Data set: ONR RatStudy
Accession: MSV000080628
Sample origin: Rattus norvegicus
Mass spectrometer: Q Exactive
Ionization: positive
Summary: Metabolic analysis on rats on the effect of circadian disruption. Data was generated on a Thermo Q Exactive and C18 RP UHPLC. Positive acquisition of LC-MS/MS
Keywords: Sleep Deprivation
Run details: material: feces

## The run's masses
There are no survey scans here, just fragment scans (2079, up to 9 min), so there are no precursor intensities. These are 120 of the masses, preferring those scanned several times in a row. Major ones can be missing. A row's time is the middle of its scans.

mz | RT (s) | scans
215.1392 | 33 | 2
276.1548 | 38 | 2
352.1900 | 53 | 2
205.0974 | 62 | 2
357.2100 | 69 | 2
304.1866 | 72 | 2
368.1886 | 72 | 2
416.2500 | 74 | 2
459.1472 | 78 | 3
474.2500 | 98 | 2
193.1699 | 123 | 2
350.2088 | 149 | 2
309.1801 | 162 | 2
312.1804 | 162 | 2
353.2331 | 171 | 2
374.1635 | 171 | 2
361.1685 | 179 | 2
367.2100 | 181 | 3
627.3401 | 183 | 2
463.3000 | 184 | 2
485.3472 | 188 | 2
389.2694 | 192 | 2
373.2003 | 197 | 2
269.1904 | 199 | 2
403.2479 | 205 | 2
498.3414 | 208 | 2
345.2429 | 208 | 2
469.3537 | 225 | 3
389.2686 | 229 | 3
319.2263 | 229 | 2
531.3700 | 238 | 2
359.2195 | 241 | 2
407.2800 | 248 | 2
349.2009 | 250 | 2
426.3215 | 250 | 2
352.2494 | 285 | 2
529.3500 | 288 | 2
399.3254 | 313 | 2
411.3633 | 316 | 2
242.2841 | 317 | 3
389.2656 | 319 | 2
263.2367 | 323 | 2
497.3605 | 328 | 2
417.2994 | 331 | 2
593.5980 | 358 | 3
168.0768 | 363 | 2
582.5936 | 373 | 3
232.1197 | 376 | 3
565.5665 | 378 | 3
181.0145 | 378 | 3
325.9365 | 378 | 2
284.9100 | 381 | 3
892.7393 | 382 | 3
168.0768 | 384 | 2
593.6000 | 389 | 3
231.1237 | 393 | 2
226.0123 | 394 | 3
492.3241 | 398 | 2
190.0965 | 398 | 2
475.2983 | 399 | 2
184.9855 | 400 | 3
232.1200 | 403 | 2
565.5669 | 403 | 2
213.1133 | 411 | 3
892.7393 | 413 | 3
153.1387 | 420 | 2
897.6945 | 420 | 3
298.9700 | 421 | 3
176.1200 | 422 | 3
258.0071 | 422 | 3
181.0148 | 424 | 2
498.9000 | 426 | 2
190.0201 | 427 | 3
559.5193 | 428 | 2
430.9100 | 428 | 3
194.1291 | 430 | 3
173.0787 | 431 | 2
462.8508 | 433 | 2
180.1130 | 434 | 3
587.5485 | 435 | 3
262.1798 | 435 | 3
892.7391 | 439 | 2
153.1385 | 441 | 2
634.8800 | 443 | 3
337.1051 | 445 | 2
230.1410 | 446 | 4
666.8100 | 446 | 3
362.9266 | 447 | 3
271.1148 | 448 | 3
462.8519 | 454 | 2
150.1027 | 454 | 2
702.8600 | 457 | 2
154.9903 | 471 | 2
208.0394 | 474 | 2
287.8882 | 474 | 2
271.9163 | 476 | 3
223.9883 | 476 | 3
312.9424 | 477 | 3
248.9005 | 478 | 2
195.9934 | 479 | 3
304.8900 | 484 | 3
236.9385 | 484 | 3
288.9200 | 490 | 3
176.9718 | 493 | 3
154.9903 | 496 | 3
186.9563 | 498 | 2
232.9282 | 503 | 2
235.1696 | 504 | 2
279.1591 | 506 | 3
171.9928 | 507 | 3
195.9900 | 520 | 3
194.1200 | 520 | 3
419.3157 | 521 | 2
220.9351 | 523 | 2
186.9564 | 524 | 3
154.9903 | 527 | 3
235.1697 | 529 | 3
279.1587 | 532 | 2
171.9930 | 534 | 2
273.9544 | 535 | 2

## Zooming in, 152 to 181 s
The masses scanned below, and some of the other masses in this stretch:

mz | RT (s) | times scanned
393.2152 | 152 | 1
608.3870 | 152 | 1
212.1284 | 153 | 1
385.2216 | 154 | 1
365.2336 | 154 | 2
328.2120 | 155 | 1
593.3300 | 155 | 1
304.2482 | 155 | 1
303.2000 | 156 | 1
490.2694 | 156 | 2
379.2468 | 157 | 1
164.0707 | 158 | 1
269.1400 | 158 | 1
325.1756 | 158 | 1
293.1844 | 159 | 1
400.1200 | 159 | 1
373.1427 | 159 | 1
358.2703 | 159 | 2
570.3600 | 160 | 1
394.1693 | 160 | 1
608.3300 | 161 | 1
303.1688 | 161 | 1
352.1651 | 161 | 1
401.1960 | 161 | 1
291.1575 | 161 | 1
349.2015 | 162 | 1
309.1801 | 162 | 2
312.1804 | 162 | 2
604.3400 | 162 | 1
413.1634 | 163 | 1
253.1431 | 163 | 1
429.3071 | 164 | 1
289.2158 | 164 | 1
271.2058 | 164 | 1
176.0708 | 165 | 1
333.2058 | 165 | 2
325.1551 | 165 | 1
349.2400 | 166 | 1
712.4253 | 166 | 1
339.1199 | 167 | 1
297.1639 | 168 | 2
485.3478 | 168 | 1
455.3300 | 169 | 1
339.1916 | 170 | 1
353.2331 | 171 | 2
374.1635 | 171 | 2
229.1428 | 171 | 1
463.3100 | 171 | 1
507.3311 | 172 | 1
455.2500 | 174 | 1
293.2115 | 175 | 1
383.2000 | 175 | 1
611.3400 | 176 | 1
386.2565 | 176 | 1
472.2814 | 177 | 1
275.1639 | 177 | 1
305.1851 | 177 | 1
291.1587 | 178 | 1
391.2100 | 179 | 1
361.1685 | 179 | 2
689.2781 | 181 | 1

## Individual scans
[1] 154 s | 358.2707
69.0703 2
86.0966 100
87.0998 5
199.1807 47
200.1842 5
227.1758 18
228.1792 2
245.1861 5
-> Ion C18H36N3O4+, likely [M+H]+ of C18H35N3O4; structure open. (p = 0.99).
Assigned peaks: 86.0966 = C5H12N+; 199.1807 = C11H23N2O+; 227.1758 = C12H23N2O2+; 245.1861 = C12H25N2O3+
Possible structures for C18H35N3O4 [M+H]+ (probability): Leu-leu-leu, CC(C)CC(N)C(=O)NC(CC(C)C)C(=O)NC(CC(C)C)C(=O)O (15%); Ile-Ile-Ile, CCC(C)C(N)C(=O)NC(C(=O)NC(C(=O)O)C(C)CC)C(C)CC (4%); something else (81%)

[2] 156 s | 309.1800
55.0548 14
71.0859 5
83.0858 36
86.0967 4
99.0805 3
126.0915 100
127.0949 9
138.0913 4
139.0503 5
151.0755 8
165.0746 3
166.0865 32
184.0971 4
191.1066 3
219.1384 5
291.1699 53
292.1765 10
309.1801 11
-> Level 4: C16H24N2O4 | [M+H]+.
Assigned peaks: 55.0548 = C4H7+; 71.0859 = C5H11+; 83.0858 = C6H11+; 126.0915 = C7H12NO+; 139.0503 = C6H7N2O2+; 151.0755 = C9H11O2+; 166.0865 = C9H12NO2+; 219.1384 = C14H19O2+ loss of C2H6N2O2; 291.1699 = C16H23N2O3+ loss of H2O; 292.1765 = C16H24N2O3+•; 309.1801 = precursor

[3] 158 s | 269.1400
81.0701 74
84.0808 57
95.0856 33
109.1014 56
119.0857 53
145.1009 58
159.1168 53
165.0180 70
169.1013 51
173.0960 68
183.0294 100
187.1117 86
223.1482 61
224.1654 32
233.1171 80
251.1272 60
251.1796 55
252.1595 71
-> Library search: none. No formula scored well. Low-mass fragments fit 159.1168 C12H15+, 145.1009 C11H13+, 119.0857 C9H11+, 109.1014 C8H13+, 95.0856 C7H11+, 84.0808 C5H10N+, 81.0701 C6H9+. Possible markers: 84.0808 (lysine or pipecolate immonium).

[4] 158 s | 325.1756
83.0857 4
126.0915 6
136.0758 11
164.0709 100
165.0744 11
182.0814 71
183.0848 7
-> Tentative composition C19H26NaO3+. This ion alone may not settle the call. Much of the strong signal is not assigned to this ion.

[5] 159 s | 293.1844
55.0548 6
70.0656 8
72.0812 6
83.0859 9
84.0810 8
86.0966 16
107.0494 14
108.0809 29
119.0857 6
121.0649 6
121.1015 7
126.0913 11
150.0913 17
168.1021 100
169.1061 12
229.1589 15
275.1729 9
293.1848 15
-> The ion is C16H25N2O3+. (p = 0.90).
Assigned peaks: 55.0548 = C4H7+; 70.0656 = C4H8N+; 72.0812 = C4H10N+; 83.0859 = C6H11+; 84.0810 = C5H10N+; 86.0966 = C5H12N+; 107.0494 = C7H7O+; 108.0809 = C7H10N+; 119.0857 = C9H11+; 121.0649 = C8H9O+; 121.1015 = C9H13+; 126.0913 = C7H12NO+; 150.0913 = C9H12NO+; 168.1021 = C9H14NO2+; 293.1848 = precursor

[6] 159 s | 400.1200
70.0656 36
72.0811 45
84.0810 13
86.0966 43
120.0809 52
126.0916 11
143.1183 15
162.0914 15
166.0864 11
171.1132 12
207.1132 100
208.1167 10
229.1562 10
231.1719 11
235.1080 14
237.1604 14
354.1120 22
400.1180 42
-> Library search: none. No formula scored well. Low-mass fragments fit 143.1183 C7H15N2O+, 126.0916 C7H12NO+, 120.0809 C8H10N+, 86.0966 C5H12N+, 84.0810 C5H10N+, 72.0811 C4H10N+, 70.0656 C4H8N+. Possible markers: 120.0809 (phenylalanine immonium), 86.0966 (leucine or isoleucine immonium), 70.0656 (proline immonium).

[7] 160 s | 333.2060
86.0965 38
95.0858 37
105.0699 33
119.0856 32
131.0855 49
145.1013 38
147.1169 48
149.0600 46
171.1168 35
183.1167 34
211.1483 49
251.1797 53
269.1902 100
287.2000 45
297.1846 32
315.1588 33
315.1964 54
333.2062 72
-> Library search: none. No formula scored well. Mass differences fit H2O to 315.1964, 2 H2O to 297.1846, CH2O2 to 287.2000, CH2O2 + H2O to 269.1902. Low-mass fragments fit 171.1168 C13H15+, 147.1169 C11H15+, 145.1013 C11H13+, 131.0855 C10H11+, 119.0856 C9H11+, 105.0699 C8H9+, 95.0858 C7H11+, 86.0965 C5H12N+. Possible markers: 86.0965 (leucine or isoleucine immonium).

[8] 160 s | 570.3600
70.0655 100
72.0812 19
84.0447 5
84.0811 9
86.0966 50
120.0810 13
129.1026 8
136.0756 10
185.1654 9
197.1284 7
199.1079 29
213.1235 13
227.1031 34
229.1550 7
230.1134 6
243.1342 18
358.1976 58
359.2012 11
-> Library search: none. No formula scored well. Low-mass fragments fit 129.1026 C6H13N2O+, 120.0810 C8H10N+, 86.0966 C5H12N+, 84.0811 C5H10N+, 84.0447 C4H6NO+, 72.0812 C4H10N+, 70.0655 C4H8N+. Possible markers: 86.0966 (leucine or isoleucine immonium), 70.0655 (proline immonium).

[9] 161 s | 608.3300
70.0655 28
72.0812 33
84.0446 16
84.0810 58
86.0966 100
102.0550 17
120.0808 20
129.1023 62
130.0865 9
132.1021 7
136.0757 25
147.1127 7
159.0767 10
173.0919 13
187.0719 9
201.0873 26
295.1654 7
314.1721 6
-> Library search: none. No formula scored well. Low-mass fragments fit 173.0919 C7H13N2O3+, 147.1127 C6H15N2O2+, 120.0808 C8H10N+, 102.0550 C4H8NO2+, 86.0966 C5H12N+, 84.0810 C5H10N+, 84.0446 C4H6NO+, 72.0812 C4H10N+, 70.0655 C4H8N+. Possible markers: 120.0808 (phenylalanine immonium), 86.0966 (leucine or isoleucine immonium), 84.0810 (lysine or pipecolate immonium).

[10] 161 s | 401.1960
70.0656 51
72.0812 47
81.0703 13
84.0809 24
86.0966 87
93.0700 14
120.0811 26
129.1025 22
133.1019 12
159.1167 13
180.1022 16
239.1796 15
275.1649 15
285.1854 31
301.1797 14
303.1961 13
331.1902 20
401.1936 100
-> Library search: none. No formula scored well. Low-mass fragments fit 159.1167 C12H15+, 133.1019 C10H13+, 120.0811 C8H10N+, 93.0700 C7H9+, 86.0966 C5H12N+, 84.0809 C5H10N+, 81.0703 C6H9+, 72.0812 C4H10N+, 70.0656 C4H8N+. Possible markers: 120.0811 (phenylalanine immonium), 86.0966 (leucine or isoleucine immonium), 84.0809 (lysine or pipecolate immonium).

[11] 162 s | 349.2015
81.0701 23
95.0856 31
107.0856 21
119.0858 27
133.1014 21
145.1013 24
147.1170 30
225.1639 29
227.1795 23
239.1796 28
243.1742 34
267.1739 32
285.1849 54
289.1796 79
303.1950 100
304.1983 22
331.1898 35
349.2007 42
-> Formula only (level 4): C20H28O5, [M+H]+.
Assigned peaks: 81.0701 = C6H9+; 95.0856 = C7H11+; 107.0856 = C8H11+; 119.0858 = C9H11+; 133.1014 = C10H13+; 145.1013 = C11H13+; 147.1170 = C11H15+; 225.1639 = C17H21+; 227.1795 = C17H23+; 239.1796 = C18H23+; 243.1742 = C17H23O+; 267.1739 = C19H23O+; 285.1849 = C19H25O2+ loss of CH2O2 + H2O; 289.1796 = C18H25O3+ loss of C2H4O2; 303.1950 = C19H27O3+ loss of CH2O2; 331.1898 = C20H27O4+ loss of H2O; 349.2007 = precursor

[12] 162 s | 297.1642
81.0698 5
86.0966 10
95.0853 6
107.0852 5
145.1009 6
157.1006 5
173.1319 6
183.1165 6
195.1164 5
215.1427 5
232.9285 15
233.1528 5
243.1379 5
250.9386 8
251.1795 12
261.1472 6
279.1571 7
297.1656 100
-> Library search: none. No formula scored well. Low-mass fragments fit 173.1319 C13H17+, 145.1009 C11H13+, 107.0852 C8H11+, 95.0853 C7H11+, 86.0966 C5H12N+, 81.0698 C6H9+. Possible markers: 86.0966 (leucine or isoleucine immonium).

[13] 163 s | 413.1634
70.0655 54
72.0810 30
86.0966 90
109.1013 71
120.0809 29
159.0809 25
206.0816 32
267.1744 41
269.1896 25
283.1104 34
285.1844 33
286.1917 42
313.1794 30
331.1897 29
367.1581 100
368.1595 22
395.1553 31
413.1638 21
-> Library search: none. Candidate ion formulas, none certain: C21H25N4O3S+ 0.54; C23H26ClN2O3+ 0.21. If right, neutral C21H24N4O3S, [M+H]+. Assuming C21H25N4O3S+: assigned ions: 395.1553 C21H23N4O2S+, 367.1581 C20H23N4OS+, 285.1844 C19H25O2+, 283.1104 C13H19N2O3S+, 269.1896 C19H25O+, 267.1744 C19H23O+, 206.0816 C11H12NO3+, 159.0809 C11H11O+, 120.0809 C8H10N+, 109.1013 C8H13+, 86.0966 C5H12N+, 72.0810 C4H10N+, 70.0655 C4H8N+. Mass differences fit CH2O2 to 367.1581.

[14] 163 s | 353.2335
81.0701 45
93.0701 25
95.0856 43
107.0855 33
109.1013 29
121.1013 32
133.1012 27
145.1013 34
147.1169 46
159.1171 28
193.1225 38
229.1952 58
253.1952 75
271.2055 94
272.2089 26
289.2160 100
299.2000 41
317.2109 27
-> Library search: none. Candidate ion formulas, none certain: C21H29N4O+ 0.22. Low-mass fragments fit 159.1171 C12H15+, 147.1169 C11H15+, 145.1013 C11H13+, 133.1012 C10H13+, 121.1013 C9H13+, 109.1013 C8H13+, 107.0855 C8H11+, 95.0856 C7H11+, 93.0701 C7H9+, 81.0701 C6H9+.

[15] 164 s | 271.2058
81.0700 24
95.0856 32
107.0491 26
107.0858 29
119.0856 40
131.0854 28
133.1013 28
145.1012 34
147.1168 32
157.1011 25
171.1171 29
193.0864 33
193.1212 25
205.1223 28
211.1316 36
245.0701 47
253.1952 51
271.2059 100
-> The ion is C19H27O+. (p = 1.00).
Assigned peaks: 81.0700 = C6H9+; 95.0856 = C7H11+; 107.0491 = C7H7O+; 107.0858 = C8H11+; 119.0856 = C9H11+; 131.0854 = C10H11+; 133.1013 = C10H13+; 145.1012 = C11H13+; 147.1168 = C11H15+; 157.1011 = C12H13+; 171.1171 = C13H15+; 253.1952 = C19H25+ loss of H2O; 271.2059 = precursor
Possible structures (probability): Dehydroepiandrosterone, CC12CCC3C(CC=C4CC(O)CCC43C)C1CCC2=O as [M+H-H2O]+ (44%); CC12CCC3C(=CC=C4CCCCC43C)C1CCC2=O as [M+H]+ (16%); C=C1C(=CC=C2CCCC3(C)CCCC23)CC(O)CC1O as [M+H-H2O]+ (5%); CC12CCCC1C1CC=C3C=CCCC3(C)C1C(=O)C2 as [M+H]+ (5%); something else (30%)

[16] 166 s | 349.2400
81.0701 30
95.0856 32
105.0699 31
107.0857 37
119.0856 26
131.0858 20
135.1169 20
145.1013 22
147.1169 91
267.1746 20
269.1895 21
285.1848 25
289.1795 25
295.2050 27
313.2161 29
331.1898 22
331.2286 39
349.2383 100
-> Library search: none. No formula scored well. Mass differences fit H2O to 331.2286. Low-mass fragments fit 147.1169 C11H15+, 145.1013 C11H13+, 135.1169 C10H15+, 131.0858 C10H11+, 119.0856 C9H11+, 107.0857 C8H11+, 105.0699 C8H9+, 95.0856 C7H11+, 81.0701 C6H9+.

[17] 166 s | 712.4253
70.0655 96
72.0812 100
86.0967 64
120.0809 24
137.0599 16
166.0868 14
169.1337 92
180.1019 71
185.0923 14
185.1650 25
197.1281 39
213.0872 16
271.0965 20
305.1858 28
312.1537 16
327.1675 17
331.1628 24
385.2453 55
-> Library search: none. No formula scored well. Low-mass fragments fit 120.0809 C8H10N+, 86.0967 C5H12N+, 72.0812 C4H10N+, 70.0655 C4H8N+. Possible markers: 120.0809 (phenylalanine immonium), 86.0967 (leucine or isoleucine immonium), 70.0655 (proline immonium).

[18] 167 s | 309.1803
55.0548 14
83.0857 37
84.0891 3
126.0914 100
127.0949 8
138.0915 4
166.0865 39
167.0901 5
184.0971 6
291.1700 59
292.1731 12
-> Tentative composition C16H25N2O4+. This spectrum alone may not be enough to confirm it. (p = 0.61).
Assigned peaks: 55.0548 = C4H7+; 83.0857 = C6H11+; 126.0914 = C7H12NO+; 166.0865 = C9H12NO2+; 184.0971 = C9H14NO3+; 291.1700 = C16H23N2O3+ loss of H2O

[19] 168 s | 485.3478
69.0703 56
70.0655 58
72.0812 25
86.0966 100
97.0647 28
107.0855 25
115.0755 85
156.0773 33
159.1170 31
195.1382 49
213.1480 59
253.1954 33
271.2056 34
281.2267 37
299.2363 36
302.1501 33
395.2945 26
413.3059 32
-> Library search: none. No formula scored well. Low-mass fragments fit 159.1170 C12H15+, 107.0855 C8H11+, 86.0966 C5H12N+, 72.0812 C4H10N+, 70.0655 C4H8N+, 69.0703 C5H9+. Possible markers: 86.0966 (leucine or isoleucine immonium), 70.0655 (proline immonium).

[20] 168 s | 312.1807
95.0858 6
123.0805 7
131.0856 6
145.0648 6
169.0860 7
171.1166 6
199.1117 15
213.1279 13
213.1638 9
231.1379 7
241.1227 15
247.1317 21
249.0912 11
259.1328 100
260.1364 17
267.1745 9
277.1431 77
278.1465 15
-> Tentative composition C16H26NO5+. (p = 0.54).
Assigned peaks: 95.0858 = C7H11+; 123.0805 = C8H11O+; 131.0856 = C10H11+; 145.0648 = C10H9O+; 169.0860 = C9H13O3+; 171.1166 = C13H15+; 199.1117 = C14H15O+; 213.1279 = C15H17O+; 231.1379 = C15H19O2+; 241.1227 = C16H17O2+; 247.1317 = C15H19O3+; 259.1328 = C16H19O3+ loss of 2 H2O + NH3; 277.1431 = C16H21O4+ loss of H2O + NH3

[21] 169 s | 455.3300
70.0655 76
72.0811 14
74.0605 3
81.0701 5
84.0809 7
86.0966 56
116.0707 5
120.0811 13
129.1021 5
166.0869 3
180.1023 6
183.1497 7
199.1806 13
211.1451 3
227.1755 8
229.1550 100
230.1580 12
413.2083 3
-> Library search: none. Candidate ion formulas, none certain: C25H47N2O3S+ 0.28. Low-mass fragments fit 120.0811 C8H10N+, 116.0707 C5H10NO2+, 86.0966 C5H12N+, 84.0809 C5H10N+, 72.0811 C4H10N+, 70.0655 C4H8N+. Possible markers: 86.0966 (leucine or isoleucine immonium), 70.0655 (proline immonium).

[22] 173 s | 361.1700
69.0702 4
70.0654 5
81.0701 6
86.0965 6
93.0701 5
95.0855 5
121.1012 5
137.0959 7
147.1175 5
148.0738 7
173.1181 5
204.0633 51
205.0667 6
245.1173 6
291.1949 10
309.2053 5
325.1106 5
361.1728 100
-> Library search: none. Candidate ion formulas, none certain: C18H25N4O2S+ 0.10. Low-mass fragments fit 173.1181 C9H17O3+, 147.1175 C11H15+, 121.1012 C9H13+, 95.0855 C7H11+, 93.0701 C7H9+, 86.0965 C5H12N+, 81.0701 C6H9+, 70.0654 C4H8N+, 69.0702 C5H9+.

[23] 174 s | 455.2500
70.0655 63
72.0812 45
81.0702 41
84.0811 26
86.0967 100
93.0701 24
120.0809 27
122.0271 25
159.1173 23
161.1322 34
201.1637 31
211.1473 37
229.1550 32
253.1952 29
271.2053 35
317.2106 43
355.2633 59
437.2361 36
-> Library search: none. No formula scored well. Low-mass fragments fit 161.1322 C12H17+, 159.1173 C12H15+, 120.0809 C8H10N+, 93.0701 C7H9+, 86.0967 C5H12N+, 84.0811 C5H10N+, 81.0702 C6H9+, 72.0812 C4H10N+, 70.0655 C4H8N+. Possible markers: 120.0809 (phenylalanine immonium), 86.0967 (leucine or isoleucine immonium), 84.0811 (lysine or pipecolate immonium).

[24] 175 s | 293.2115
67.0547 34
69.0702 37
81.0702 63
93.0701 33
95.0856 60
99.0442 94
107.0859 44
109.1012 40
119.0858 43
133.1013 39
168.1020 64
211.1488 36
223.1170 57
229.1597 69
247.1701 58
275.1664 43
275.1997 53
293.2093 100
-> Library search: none. No formula scored well. Mass differences fit C2H6O to 247.1701. Low-mass fragments fit 133.1013 C10H13+, 119.0858 C9H11+, 109.1012 C8H13+, 107.0859 C8H11+, 95.0856 C7H11+, 93.0701 C7H9+, 81.0702 C6H9+, 69.0702 C5H9+, 67.0547 C5H7+.

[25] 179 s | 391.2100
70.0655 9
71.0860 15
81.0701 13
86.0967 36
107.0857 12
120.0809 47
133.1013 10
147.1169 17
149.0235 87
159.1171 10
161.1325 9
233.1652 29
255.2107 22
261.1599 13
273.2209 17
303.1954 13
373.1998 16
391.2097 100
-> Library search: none. No formula scored well. Mass differences fit H2O to 373.1998. Low-mass fragments fit 161.1325 C12H17+, 159.1171 C12H15+, 147.1169 C11H15+, 133.1013 C10H13+, 120.0809 C8H10N+, 107.0857 C8H11+, 86.0967 C5H12N+, 81.0701 C6H9+, 71.0860 C5H11+, 70.0655 C4H8N+. Possible markers: 120.0809 (phenylalanine immonium), 86.0967 (leucine or isoleucine immonium).

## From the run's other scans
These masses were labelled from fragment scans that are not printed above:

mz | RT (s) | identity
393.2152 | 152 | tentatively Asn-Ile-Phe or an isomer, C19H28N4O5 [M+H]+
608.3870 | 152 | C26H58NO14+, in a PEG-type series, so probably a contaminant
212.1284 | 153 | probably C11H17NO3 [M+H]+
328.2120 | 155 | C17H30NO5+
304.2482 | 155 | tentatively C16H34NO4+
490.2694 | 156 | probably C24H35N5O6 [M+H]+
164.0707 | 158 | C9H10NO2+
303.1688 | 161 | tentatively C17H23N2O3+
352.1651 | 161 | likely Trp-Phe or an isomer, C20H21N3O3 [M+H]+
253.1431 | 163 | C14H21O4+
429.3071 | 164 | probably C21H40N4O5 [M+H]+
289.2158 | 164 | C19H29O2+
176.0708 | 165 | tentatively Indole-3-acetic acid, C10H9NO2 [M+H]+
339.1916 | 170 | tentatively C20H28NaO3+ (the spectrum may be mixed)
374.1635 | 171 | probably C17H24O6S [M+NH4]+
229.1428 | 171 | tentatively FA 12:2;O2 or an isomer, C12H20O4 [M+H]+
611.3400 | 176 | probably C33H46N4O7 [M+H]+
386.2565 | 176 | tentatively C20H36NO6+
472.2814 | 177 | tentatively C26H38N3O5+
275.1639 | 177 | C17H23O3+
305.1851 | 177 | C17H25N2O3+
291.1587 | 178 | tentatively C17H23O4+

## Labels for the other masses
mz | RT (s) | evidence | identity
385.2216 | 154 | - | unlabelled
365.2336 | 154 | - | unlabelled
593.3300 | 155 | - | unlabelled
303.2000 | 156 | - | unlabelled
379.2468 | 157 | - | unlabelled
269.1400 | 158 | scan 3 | unlabelled
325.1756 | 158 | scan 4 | tentatively C19H26NaO3+ (the spectrum may be mixed)
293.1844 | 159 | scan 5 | C16H25N2O3+
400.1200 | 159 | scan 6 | unlabelled
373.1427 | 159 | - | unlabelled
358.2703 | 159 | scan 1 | probably C18H35N3O4 [M+H]+
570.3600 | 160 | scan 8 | unlabelled
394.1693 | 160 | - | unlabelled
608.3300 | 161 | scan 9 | unlabelled
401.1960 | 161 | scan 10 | unlabelled
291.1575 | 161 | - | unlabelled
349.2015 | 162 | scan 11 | probably C20H28O5 [M+H]+
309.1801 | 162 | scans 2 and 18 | probably C16H24N2O4 [M+H]+
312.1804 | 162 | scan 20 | tentatively C16H26NO5+
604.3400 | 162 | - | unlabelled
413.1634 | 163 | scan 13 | unlabelled
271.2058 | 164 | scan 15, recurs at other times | C19H27O+ (perhaps background, or a peak's tail)
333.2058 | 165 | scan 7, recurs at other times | unlabelled (perhaps background, or a peak's tail)
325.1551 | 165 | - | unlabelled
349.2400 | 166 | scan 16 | unlabelled
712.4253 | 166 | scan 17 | unlabelled
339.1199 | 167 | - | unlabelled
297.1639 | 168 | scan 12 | unlabelled
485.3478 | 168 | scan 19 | unlabelled
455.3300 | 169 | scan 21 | unlabelled
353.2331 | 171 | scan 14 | unlabelled
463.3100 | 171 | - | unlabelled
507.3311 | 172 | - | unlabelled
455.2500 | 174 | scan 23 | unlabelled
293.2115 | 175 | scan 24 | unlabelled
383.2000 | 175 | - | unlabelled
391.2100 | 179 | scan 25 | unlabelled
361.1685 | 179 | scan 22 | unlabelled
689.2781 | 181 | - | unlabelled